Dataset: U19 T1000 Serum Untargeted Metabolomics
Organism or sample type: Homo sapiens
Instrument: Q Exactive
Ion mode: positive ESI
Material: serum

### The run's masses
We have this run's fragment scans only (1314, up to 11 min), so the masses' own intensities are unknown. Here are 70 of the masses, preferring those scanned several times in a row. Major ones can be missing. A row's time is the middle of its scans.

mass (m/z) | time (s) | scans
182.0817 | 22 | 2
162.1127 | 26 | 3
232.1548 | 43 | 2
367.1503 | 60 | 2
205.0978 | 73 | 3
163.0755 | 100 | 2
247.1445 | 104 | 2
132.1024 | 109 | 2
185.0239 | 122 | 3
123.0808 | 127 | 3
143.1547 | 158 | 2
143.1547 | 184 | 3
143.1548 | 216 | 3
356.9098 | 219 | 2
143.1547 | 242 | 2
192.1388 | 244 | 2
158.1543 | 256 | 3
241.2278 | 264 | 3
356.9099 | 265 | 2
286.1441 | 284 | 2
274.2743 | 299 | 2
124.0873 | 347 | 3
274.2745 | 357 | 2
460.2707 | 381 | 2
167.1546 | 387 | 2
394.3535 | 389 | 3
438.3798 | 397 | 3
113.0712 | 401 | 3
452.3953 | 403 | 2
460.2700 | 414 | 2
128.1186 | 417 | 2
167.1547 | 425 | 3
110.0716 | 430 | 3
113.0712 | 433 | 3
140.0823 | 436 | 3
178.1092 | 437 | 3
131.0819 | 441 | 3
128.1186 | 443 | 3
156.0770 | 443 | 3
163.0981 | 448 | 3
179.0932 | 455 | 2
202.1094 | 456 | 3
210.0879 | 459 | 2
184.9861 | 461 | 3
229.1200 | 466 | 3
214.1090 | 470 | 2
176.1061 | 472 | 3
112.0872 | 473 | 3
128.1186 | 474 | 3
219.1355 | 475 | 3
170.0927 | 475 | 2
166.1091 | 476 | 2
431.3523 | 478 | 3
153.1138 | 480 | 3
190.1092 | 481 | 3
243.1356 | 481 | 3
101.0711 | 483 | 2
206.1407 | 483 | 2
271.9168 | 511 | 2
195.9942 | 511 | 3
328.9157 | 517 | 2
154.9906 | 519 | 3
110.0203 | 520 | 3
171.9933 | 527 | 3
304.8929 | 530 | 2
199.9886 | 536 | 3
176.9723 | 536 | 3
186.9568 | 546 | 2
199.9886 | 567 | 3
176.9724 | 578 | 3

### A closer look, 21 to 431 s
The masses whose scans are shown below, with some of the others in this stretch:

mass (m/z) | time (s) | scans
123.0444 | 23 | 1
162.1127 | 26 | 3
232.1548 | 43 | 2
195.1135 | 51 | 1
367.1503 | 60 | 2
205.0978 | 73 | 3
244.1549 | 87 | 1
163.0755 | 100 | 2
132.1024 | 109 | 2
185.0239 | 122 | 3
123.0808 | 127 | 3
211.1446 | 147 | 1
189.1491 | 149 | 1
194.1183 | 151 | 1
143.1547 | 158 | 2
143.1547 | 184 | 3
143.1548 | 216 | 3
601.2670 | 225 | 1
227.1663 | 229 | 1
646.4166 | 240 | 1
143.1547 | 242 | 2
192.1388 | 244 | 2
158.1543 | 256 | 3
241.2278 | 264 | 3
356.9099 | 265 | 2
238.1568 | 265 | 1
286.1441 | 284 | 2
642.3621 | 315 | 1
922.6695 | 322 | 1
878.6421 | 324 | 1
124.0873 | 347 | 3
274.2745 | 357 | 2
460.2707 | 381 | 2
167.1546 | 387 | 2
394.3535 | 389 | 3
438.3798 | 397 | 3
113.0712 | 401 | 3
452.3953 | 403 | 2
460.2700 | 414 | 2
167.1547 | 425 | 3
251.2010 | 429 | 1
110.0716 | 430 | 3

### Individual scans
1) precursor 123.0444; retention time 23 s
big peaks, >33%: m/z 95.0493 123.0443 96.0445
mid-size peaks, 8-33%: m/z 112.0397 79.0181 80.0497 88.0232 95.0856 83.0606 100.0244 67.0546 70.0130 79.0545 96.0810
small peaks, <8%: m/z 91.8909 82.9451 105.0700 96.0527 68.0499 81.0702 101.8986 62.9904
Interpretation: The ion is C7H7O2+. May be an in-source fragment.
Peak formulas, by exact mass: 67.0546 C5H7+; 79.0181 C5H3O+; 79.0545 C6H7+; 95.0493 C6H7O+; 123.0443 C7H7O2+ (precursor)

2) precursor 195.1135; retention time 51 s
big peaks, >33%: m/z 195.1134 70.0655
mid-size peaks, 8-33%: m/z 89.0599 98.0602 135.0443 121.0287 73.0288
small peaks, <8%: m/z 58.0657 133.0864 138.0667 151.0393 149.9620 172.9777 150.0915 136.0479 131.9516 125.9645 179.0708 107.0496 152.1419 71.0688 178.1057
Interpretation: Likely formula C10H14N2O2 ([M+H]+, ion C10H15N2O2+). Class: Carboxylic acids and derivatives.
Chance of each structure for C10H14N2O2 [M+H]+: O=C1C2CCCN2C(=O)C2CCCN12: 0.50; C=CCC1NC(=O)C2CCCN2C1=O: 0.04; O=C1NC2(CCC2)C(=O)N2CCCC12: 0.03; something else: 0.43
Peak formulas, by exact mass: 58.0657 C3H8N+; 70.0655 C4H8N+; 73.0288 C3H5O2+; 98.0602 C5H8NO+; 107.0496 C7H7O+; 121.0287 C7H5O2+; 135.0443 C8H7O2+; 150.0915 C9H12NO+; 195.1134 C10H15N2O2+ (precursor)

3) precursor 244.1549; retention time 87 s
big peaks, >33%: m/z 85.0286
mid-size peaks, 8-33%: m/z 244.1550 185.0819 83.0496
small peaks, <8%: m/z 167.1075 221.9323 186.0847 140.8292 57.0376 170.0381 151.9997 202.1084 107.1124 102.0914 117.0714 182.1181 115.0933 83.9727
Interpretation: The ion is C12H22NO4+.
Peak formulas, by exact mass: 83.0496 C5H7O+; 85.0286 C4H5O2+; 102.0914 C5H12NO+; 167.1075 C10H15O2+; 182.1181 C10H16NO2+; 185.0819 C9H13O4+; 202.1084 C9H16NO4+; 244.1550 C12H22NO4+ (precursor)

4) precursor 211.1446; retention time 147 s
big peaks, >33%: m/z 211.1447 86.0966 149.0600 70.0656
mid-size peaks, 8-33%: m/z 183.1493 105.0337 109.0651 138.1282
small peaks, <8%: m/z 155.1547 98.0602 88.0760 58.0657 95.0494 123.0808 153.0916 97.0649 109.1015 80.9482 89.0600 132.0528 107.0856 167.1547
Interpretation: Likely formula C11H18N2O2 ([M+H]+, ion C11H19N2O2+).
Chance of each structure for C11H18N2O2 [M+H]+: Cyclo(proline-leucine), CC(C)CC1NC(=O)C2CCCN2C1=O: 0.22; something else: 0.78
Peak formulas, by exact mass: 58.0657 C3H8N+; 70.0656 C4H8N+; 86.0966 C5H12N+; 88.0760 C4H10NO+; 95.0494 C6H7O+; 97.0649 C6H9O+; 98.0602 C5H8NO+; 105.0337 C7H5O+; 107.0856 C8H11+; 109.0651 C7H9O+; 109.1015 C8H13+; 123.0808 C8H11O+; 138.1282 C9H16N+; 153.0916 C9H13O2+; 155.1547 C9H19N2+; 167.1547 C10H19N2+; 183.1493 C10H19N2O+; 211.1447 C11H19N2O2+ (precursor)

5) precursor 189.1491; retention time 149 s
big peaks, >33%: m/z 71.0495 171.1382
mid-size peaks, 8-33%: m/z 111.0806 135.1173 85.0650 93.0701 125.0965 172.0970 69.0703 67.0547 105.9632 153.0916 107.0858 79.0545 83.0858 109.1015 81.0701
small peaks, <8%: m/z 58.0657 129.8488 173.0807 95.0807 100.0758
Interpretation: Likely formula C10H20O3 ([M+H]+, ion C10H21O3+).
Chance of each structure for C10H20O3 [M+H]+: 10-Hydroxydecanoic acid, O=C(O)CCCCCCCCCO: 0.06; 2,6-Dimethyl-7-octene-2,3,6-triol, C=CC(C)(O)CCC(O)C(C)(C)O: 0.04; something else: 0.90
Peak formulas, by exact mass: 67.0547 C5H7+; 69.0703 C5H9+; 71.0495 C4H7O+; 79.0545 C6H7+; 81.0701 C6H9+; 83.0858 C6H11+; 85.0650 C5H9O+; 93.0701 C7H9+; 107.0858 C8H11+; 109.1015 C8H13+; 111.0806 C7H11O+; 125.0965 C8H13O+; 135.1173 C10H15+; 171.1382 C10H19O2+

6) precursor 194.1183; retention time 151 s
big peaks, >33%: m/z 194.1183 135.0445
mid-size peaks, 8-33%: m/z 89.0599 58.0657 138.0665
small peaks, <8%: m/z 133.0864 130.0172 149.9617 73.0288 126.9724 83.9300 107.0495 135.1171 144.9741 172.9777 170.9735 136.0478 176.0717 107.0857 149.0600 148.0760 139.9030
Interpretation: The ion is C11H16NO2+.
Chance of each structure: (3-carboxyphenyl)methyl-trimethylazanium, C[N+](C)(C)Cc1cccc(C(=O)O)c1 as [M]+: 0.22; (4-carboxyphenyl)methyl-trimethylazanium, C[N+](C)(C)Cc1ccc(C(=O)O)cc1 as [M]+: 0.17; 1,3-Benzodioxolylbutanamine, CCC(N)Cc1ccc2c(c1)OCO2 as [M+H]+: 0.11; C[N+](C)(C)CC(=O)c1ccc(O)cc1 as [M]+ (in silico): 0.03; something else: 0.47
Peak formulas, by exact mass: 58.0657 C3H8N+; 73.0288 C3H5O2+; 107.0495 C7H7O+; 107.0857 C8H11+; 135.0445 C8H7O2+; 135.1171 C10H15+; 148.0760 C9H10NO+; 149.0600 C9H9O2+; 194.1183 C11H16NO2+ (precursor)

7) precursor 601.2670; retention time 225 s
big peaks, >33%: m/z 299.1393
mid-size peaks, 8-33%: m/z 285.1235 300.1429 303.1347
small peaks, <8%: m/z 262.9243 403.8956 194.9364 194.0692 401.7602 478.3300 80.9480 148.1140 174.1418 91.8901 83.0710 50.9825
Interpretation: Tentative composition C33H37N4O7+. This spectrum alone may not be enough to confirm it.
Peak formulas, by exact mass: 285.1235 C16H17N2O3+; 299.1393 C17H19N2O3+; 303.1347 C16H19N2O4+

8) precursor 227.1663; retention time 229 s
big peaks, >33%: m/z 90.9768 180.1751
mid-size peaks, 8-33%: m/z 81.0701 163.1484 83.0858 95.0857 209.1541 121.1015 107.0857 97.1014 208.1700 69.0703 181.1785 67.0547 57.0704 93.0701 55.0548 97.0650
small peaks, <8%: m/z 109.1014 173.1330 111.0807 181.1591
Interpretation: By mass alone: 173.1330 C13H17+, 163.1484 C12H19+, 121.1015 C9H13+, 111.0807 C7H11O+, 109.1014 C8H13+, 107.0857 C8H11+, 97.1014 C7H13+, 97.0650 C6H9O+, 95.0857 C7H11+, 93.0701 C7H9+, 83.0858 C6H11+, 81.0701 C6H9+, 69.0703 C5H9+, 67.0547 C5H7+, 57.0704 C4H9+, 55.0548 C4H7+. Formula: undetermined. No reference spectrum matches.

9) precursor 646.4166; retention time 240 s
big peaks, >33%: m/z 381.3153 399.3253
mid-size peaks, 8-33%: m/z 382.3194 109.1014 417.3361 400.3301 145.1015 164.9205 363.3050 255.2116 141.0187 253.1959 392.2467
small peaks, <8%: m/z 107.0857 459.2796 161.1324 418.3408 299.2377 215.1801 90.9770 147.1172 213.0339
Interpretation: Likely formula C33H56O11 ([M+NH4]+, ion C33H60NO11+).

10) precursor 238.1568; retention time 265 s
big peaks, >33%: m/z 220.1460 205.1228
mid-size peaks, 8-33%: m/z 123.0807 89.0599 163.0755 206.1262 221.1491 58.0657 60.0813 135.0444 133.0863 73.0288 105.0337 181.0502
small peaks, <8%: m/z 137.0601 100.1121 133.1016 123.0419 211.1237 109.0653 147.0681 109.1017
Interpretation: Neutral losses: H2O to 220.1460. Tentative formulas, best first: C10H25NO3P+, score 0.76. The first would be C10H24NO3P as [M+H]+. Under C10H25NO3P+: peaks explained: 133.1016 C10H13+, 109.1017 C8H13+, 100.1121 C6H14N+, 60.0813 C3H10N+, 58.0657 C3H8N+. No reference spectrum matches.

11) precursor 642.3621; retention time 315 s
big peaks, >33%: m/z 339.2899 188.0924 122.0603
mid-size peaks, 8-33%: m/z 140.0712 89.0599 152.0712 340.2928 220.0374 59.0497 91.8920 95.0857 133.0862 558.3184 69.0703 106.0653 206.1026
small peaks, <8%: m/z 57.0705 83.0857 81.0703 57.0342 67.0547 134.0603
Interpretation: By mass alone: 152.0712 C8H10NO2+, 140.0712 C7H10NO2+, 133.0862 C6H13O3+, 122.0603 C7H8NO+, 106.0653 C7H8N+, 95.0857 C7H11+, 89.0599 C4H9O2+, 83.0857 C6H11+, 81.0703 C6H9+, 69.0703 C5H9+, 67.0547 C5H7+, 59.0497 C3H7O+, 57.0705 C4H9+. Possible markers: 89.0599 (polyethylene glycol unit). Tentative formulas, best first: C29H57NO12P+, score 0.30; C34H53NNaO9+, score 0.15. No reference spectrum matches.

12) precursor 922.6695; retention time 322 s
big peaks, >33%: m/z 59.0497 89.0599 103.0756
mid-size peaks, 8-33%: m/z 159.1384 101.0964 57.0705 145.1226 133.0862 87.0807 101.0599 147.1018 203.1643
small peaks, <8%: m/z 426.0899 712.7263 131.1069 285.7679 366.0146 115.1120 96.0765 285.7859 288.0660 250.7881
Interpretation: By mass alone: 159.1384 C9H19O2+, 147.1018 C7H15O3+, 145.1226 C8H17O2+, 133.0862 C6H13O3+, 131.1069 C7H15O2+, 115.1120 C7H15O+, 103.0756 C5H11O2+, 101.0964 C6H13O+, 101.0599 C5H9O2+, 89.0599 C4H9O2+, 87.0807 C5H11O+, 59.0497 C3H7O+, 57.0705 C4H9+. Possible markers: 89.0599 (polyethylene glycol unit). Formula: undetermined. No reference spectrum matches.

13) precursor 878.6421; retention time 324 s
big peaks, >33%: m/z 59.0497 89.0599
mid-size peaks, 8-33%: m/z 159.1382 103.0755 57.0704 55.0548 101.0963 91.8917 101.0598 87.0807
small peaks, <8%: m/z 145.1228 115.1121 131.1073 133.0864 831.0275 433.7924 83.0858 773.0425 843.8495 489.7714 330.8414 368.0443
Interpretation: Tentative composition C43H92NO16+.
Peak formulas, by exact mass: 55.0548 C4H7+; 57.0704 C4H9+; 59.0497 C3H7O+; 83.0858 C6H11+; 87.0807 C5H11O+; 89.0599 C4H9O2+; 101.0598 C5H9O2+; 101.0963 C6H13O+; 103.0755 C5H11O2+; 115.1121 C7H15O+; 131.1073 C7H15O2+; 133.0864 C6H13O3+; 145.1228 C8H17O2+; 159.1382 C9H19O2+

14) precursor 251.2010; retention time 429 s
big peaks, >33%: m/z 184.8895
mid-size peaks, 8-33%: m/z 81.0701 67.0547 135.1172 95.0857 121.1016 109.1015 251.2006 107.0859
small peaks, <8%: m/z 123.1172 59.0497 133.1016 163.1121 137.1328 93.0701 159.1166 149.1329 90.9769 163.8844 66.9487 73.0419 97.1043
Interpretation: The ion is C16H27O2+. Much of the strong signal is not assigned to this ion.

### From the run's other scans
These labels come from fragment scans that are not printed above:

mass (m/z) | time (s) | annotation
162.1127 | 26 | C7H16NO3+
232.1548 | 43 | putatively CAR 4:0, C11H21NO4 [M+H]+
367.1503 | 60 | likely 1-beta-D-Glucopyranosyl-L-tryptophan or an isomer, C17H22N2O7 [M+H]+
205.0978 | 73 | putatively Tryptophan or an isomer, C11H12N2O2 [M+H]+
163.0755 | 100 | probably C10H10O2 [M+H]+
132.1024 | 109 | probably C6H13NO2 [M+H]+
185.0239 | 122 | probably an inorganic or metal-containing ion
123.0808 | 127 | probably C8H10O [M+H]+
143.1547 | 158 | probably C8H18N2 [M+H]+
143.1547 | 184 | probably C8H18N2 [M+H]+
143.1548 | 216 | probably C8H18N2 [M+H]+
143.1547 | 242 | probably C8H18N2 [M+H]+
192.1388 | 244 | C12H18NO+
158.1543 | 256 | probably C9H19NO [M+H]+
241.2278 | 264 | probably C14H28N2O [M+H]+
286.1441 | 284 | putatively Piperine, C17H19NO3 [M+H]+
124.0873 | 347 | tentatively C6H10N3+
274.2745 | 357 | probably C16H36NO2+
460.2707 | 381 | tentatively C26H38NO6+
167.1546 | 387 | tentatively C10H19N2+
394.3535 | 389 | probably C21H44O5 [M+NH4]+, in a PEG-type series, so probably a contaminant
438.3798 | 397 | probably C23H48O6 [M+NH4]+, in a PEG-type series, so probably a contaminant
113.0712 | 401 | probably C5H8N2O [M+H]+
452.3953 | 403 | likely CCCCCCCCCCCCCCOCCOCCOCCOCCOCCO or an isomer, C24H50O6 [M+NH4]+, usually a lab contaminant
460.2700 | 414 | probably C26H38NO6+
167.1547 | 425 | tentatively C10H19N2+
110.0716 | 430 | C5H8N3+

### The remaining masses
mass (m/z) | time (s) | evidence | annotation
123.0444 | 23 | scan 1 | C7H7O2+
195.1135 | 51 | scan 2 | probably C10H14N2O2 [M+H]+
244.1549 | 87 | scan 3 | C12H22NO4+
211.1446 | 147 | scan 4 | probably C11H18N2O2 [M+H]+
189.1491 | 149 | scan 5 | probably C10H20O3 [M+H]+
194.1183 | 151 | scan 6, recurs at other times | C11H16NO2+ (perhaps background, or a peak's tail)
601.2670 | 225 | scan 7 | tentatively C33H37N4O7+
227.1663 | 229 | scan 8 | unknown
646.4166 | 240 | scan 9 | probably C33H56O11 [M+NH4]+
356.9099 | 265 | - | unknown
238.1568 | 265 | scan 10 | unknown
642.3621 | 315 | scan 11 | unknown
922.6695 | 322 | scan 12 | unknown
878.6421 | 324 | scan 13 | tentatively C43H92NO16+
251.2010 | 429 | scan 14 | probably C16H27O2+ (the spectrum may be mixed)